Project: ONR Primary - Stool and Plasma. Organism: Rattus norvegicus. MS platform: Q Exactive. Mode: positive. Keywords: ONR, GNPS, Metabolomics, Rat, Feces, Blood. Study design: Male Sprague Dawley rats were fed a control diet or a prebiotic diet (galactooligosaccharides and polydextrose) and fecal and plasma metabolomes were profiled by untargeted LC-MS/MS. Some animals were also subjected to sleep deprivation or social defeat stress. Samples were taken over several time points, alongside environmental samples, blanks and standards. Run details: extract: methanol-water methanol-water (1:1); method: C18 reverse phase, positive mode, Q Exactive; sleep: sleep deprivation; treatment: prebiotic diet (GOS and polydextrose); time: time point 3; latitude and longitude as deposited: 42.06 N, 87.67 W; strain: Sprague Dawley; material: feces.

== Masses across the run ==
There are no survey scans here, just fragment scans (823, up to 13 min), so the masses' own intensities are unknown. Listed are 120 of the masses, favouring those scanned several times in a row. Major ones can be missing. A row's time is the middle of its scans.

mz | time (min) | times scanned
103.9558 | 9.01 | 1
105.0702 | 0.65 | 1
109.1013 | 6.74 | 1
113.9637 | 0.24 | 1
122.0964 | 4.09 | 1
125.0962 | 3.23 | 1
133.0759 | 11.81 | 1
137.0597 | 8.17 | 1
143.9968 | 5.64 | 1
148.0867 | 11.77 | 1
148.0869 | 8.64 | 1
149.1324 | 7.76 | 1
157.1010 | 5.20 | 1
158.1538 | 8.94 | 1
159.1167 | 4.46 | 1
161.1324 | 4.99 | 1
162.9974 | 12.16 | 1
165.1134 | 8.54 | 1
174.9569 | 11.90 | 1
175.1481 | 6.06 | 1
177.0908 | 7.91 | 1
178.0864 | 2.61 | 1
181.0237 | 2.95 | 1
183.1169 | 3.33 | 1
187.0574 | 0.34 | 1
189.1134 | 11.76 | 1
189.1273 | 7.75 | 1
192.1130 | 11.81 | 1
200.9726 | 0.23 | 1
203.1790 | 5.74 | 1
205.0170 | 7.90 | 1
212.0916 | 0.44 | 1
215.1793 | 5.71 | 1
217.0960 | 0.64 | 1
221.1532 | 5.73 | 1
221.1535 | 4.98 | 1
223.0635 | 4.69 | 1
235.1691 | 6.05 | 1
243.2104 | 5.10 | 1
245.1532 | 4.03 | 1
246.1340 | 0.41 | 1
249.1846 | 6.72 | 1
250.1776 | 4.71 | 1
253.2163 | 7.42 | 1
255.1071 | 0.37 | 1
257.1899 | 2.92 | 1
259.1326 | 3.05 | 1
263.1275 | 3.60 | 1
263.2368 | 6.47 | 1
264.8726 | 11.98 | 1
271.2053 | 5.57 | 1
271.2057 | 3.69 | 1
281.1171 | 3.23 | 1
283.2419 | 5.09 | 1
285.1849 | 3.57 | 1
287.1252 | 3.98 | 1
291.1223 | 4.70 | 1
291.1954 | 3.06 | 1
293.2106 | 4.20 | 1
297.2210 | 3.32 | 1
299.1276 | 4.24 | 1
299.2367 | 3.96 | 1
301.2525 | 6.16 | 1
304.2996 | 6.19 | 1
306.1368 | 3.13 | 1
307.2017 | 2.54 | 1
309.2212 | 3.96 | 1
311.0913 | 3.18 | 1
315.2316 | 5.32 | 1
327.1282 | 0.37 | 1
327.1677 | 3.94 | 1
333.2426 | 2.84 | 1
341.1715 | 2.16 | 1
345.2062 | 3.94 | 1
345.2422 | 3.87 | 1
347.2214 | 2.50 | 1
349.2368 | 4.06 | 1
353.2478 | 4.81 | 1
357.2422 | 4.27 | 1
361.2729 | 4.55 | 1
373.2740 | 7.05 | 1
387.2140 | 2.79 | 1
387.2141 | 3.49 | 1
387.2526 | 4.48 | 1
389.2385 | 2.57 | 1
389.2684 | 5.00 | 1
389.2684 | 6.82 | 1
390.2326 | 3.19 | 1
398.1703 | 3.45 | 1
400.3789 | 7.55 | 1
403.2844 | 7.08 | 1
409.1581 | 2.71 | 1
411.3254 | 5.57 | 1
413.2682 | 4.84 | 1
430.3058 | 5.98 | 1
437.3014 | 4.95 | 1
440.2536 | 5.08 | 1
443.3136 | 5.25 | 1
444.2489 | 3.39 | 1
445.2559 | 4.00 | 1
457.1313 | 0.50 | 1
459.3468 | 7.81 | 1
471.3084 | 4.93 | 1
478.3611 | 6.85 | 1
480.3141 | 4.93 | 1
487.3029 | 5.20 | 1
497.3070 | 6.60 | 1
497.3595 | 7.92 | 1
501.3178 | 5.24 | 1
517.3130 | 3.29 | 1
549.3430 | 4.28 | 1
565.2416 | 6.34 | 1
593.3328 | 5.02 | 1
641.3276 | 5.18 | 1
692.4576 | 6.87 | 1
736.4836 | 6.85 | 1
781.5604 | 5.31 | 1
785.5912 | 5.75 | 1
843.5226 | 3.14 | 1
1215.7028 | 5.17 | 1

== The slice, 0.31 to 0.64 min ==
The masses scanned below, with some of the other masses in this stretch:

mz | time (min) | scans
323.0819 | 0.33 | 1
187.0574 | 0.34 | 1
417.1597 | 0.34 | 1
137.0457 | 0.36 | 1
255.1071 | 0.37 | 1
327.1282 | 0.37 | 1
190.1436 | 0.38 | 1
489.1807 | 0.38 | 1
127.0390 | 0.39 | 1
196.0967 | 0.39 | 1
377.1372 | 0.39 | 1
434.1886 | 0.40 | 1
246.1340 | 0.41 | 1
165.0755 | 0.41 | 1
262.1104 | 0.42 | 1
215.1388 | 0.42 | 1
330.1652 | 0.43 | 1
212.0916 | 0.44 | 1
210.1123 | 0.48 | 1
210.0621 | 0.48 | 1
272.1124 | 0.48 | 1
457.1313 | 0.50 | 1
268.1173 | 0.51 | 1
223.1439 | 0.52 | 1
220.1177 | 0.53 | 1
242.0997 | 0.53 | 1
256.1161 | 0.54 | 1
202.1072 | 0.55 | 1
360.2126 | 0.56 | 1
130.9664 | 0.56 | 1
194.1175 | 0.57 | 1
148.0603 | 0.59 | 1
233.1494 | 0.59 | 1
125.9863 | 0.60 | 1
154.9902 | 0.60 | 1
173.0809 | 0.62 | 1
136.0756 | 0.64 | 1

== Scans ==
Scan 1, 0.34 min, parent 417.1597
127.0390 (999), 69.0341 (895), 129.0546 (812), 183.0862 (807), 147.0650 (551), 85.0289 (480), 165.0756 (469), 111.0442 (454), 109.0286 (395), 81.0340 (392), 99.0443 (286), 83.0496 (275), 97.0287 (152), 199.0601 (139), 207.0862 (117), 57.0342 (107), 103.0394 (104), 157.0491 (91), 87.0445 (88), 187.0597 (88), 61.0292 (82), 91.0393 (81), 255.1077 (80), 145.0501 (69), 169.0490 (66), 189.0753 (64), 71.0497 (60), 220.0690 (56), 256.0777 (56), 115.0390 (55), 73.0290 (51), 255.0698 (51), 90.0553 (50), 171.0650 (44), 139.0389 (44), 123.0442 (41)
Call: Likely formula C15H28O13 ([M+H]+, ion C15H29O13+). Estimated probability 0.97.

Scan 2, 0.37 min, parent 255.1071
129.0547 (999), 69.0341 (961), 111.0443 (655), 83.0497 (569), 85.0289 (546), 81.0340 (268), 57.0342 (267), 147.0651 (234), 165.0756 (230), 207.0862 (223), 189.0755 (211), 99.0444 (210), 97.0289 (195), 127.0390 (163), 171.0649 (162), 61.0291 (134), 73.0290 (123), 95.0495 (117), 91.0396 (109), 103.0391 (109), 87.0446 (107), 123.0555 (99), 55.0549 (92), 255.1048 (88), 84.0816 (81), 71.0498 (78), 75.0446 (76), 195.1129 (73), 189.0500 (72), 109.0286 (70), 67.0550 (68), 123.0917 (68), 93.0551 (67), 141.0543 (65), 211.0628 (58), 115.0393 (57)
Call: Likely formula C9H18O8 ([M+H]+, ion C9H19O8+). Estimated probability 0.96.
Possible structures for C9H18O8 [M+H]+ (probability):
  O=C(CCO)OCC(O)C(O)C(O)C(O)CO (in silico), p=10%
  CC(O)C(=O)OCC(O)C(O)C(O)C(O)CO, p=7%
  CC(OCC(O)C(O)C(O)C(O)CO)C(=O)O, p=4%
  OCC(O)C(O)C1OC(CO)C(O)C(O)C1O, p=3%
  none of these, p=76%

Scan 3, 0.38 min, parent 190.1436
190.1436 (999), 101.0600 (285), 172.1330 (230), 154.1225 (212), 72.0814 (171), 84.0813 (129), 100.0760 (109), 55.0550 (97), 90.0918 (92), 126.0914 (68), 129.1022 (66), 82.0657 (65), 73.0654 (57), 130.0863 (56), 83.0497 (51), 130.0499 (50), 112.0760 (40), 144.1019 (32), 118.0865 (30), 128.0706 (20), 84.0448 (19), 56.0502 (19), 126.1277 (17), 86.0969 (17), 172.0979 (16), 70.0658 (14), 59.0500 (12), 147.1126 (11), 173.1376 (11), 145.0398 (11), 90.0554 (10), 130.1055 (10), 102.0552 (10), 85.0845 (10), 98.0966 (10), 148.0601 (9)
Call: Likely formula C9H19NO3 ([M+H]+, ion C9H20NO3+). Estimated probability 0.99.
Possible structures for C9H19NO3 [M+H]+ (probability):
  CC(O)C(C)NCCCCC(=O)O (in silico), p=8%
  5-(4-hydroxybutylamino)pentanoic acid, O=C(O)CCCCNCCCCO, p=7%
  none of these, p=85%

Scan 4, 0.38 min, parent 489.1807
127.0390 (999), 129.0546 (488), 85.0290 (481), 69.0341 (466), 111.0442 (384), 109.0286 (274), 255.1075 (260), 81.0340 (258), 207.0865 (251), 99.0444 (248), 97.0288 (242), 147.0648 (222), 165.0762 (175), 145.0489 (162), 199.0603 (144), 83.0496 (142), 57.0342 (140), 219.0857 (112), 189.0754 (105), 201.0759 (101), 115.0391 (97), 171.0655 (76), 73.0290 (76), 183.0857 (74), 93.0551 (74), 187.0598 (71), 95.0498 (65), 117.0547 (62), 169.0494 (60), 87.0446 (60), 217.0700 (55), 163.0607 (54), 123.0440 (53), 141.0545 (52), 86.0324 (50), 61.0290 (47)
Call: Fragments: 129.0546 C6H9O3+, 127.0390 C6H7O3+. Likely formula C18H32O15 ([M+H]+, ion C18H33O15+). Estimated probability 0.95.

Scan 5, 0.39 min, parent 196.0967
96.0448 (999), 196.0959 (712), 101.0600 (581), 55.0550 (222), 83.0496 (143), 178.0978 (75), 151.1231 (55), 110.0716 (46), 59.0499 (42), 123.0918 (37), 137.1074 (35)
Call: The ion is C10H14NO3+. Estimated probability 0.99.
Possible structures for C10H13NO3 [M+H]+ (probability):
  5-(4-oxo-1-pyridinyl)pentanoic acid, O=C(O)CCCCn1ccc(=O)cc1, p=14%
  O=C([O-])CCCC[n+]1cccc(O)c1 (in silico), p=3%
  none of these, p=83%

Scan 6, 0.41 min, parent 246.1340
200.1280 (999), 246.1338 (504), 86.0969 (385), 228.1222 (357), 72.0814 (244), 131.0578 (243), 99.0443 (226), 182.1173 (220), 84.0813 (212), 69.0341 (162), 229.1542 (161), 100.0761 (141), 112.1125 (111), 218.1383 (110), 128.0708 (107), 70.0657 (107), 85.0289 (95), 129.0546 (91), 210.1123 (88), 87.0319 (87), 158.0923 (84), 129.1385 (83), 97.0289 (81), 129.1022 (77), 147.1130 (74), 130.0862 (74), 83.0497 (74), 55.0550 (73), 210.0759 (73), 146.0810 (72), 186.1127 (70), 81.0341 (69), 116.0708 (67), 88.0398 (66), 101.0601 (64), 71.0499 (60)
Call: The ion is C11H20NO5+. Estimated probability 1.00.

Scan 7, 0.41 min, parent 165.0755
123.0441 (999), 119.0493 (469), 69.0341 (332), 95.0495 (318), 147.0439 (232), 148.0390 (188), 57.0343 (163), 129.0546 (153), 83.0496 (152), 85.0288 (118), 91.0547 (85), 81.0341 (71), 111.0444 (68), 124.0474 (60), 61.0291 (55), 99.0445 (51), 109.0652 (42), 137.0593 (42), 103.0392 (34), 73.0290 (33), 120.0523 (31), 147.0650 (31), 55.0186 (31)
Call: Mass differences fit 2 H2O to 129.0546. Likely formula C6H12O5 ([M+H]+, ion C6H13O5+). Some main peaks are unassigned, so the spectrum may be mixed.

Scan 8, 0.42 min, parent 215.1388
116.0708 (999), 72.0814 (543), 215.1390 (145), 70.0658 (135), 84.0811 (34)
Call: Characteristic ions: 72.0814 valine immonium, 70.0658 pyrrolinium (proline/pyrrolidine immonium). [M+H]+, C10H18N2O3, CC(C)C(N)C(=O)N1CCCC1C(=O)O, Valylproline [level 2]

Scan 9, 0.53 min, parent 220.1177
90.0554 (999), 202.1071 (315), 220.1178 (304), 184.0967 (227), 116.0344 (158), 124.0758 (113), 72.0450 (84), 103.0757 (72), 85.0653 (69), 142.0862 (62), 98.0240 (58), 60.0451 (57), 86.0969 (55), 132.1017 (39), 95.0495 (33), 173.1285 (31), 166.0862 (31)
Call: [M+H]+ of pantothenic acid (C9H17NO5); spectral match. CC(C)(CO)C(O)C(=O)NCCC(=O)O No standard was run, so an isomer is possible.

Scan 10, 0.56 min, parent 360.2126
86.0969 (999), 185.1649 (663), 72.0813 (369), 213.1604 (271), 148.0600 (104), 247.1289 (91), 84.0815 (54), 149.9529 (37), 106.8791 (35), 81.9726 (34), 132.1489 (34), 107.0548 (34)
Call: Assigned ions: 185.1649 C10H21N2O+, 86.0969 C5H12N+. Likely formula C16H29N3O6 ([M+H]+, ion C16H30N3O6+). Estimated probability 0.97. Class: Polypeptides.
Possible structures for C16H29N3O6 [M+H]+ (probability):
  Ile-Val-Glu, CCC(C)C(N)C(=O)NC(C(=O)NC(CCC(=O)O)C(=O)O)C(C)C, p=48%
  Leu-Val-Glu, CC(C)CC(N)C(=O)NC(C(=O)NC(CCC(=O)O)C(=O)O)C(C)C, p=6%
  Val-Ile-Glu, CCC(C)C(NC(=O)C(N)C(C)C)C(=O)NC(CCC(=O)O)C(=O)O, p=4%
  none of these, p=42%

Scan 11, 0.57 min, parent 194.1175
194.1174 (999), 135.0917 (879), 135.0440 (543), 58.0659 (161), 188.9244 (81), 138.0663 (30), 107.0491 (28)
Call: Mass differences fit C3H9N to 135.0440. Best ion formula, uncertain: C11H16NO2+.

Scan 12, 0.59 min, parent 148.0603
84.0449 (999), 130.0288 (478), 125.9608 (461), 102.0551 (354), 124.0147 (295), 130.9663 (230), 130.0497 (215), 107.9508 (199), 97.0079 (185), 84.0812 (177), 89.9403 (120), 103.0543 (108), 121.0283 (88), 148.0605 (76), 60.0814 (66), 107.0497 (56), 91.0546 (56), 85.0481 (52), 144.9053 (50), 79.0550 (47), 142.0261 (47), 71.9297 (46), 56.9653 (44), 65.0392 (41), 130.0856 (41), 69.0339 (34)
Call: Mass differences fit H2O to 130.0497, CH2O2 to 102.0551, CH2O2 + H2O to 84.0449. [M+H]+ of C5H9NO4, probably glutamic acid, NC(CCC(=O)O)C(=O)O.

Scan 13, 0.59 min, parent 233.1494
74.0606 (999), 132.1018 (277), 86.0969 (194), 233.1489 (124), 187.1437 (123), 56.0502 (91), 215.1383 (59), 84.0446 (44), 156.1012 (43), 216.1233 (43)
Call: Mass differences fit CH2O2 to 187.1437. Likely formula C10H20N2O4 ([M+H]+, ion C10H21N2O4+). Estimated probability 0.99. Class: Carboxylic acids and derivatives.

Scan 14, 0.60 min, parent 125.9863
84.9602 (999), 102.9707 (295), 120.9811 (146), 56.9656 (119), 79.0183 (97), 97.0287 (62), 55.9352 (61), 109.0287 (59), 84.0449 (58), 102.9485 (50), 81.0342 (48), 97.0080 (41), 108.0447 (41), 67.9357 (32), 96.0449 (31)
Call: Likely calcium adduct ion: CaC3H4NO2+. Estimated probability 0.65.

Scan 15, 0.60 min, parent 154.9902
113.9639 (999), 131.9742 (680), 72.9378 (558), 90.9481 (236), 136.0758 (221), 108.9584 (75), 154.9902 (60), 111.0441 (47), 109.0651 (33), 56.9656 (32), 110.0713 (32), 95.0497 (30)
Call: Reads as inorganic or metal-containing ion. Estimated probability 0.80.

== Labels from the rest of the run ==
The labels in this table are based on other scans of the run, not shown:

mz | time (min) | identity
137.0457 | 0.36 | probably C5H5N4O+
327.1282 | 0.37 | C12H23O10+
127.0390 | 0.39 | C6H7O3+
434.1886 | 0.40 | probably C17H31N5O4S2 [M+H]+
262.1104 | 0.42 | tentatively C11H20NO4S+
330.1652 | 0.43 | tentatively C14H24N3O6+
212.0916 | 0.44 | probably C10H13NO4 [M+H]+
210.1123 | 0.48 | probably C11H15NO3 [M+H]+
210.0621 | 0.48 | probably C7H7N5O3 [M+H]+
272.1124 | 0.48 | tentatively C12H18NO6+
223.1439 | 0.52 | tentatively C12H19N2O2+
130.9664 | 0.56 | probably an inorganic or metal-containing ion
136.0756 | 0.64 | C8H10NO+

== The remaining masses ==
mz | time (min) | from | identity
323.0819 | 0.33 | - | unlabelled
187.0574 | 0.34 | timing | probably [M+Na]+ of the molecule that gives 165.0755 (C6H12O5)
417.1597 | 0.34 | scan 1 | probably C15H28O13 [M+H]+
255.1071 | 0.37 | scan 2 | probably C9H18O8 [M+H]+
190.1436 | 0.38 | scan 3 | probably C9H19NO3 [M+H]+
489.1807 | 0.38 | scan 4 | probably C18H32O15 [M+H]+
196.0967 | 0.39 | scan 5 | C10H14NO3+
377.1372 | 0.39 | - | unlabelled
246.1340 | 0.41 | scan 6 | C11H20NO5+
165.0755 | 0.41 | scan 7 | probably C6H12O5 [M+H]+ (the spectrum may be mixed)
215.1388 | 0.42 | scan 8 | putatively Valylproline, C10H18N2O3 [M+H]+
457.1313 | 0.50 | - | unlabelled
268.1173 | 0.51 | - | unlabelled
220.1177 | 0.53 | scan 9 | putatively pantothenic acid, C9H17NO5 [M+H]+
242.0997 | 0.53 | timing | probably [M+Na]+ of the molecule that gives 220.1177 (putatively pantothenic acid)
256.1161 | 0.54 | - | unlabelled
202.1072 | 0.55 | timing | probably [M+H-H2O]+ of the molecule that gives 220.1177 (putatively pantothenic acid)
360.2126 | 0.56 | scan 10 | probably C16H29N3O6 [M+H]+
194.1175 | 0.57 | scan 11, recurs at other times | tentatively C11H16NO2+ (perhaps background, or a peak's tail)
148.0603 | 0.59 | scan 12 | likely glutamic acid, C5H9NO4 [M+H]+
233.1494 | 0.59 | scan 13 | probably C10H20N2O4 [M+H]+
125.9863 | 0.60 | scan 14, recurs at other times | probably a calcium adduct ion (perhaps background, or a peak's tail)
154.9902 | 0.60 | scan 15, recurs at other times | probably an inorganic or metal-containing ion (perhaps background, or a peak's tail)
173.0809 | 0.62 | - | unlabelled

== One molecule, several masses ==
- At 0.41 min, 2 masses probably come from one molecule, C6H12O5: 165.0755 [M+H]+ and 187.0574 [M+Na]+.
- At 0.53 min, 3 masses probably come from one molecule, putatively pantothenic acid (C9H17NO5): 220.1177 [M+H]+, 242.0997 [M+Na]+ and 202.1072 [M+H-H2O]+.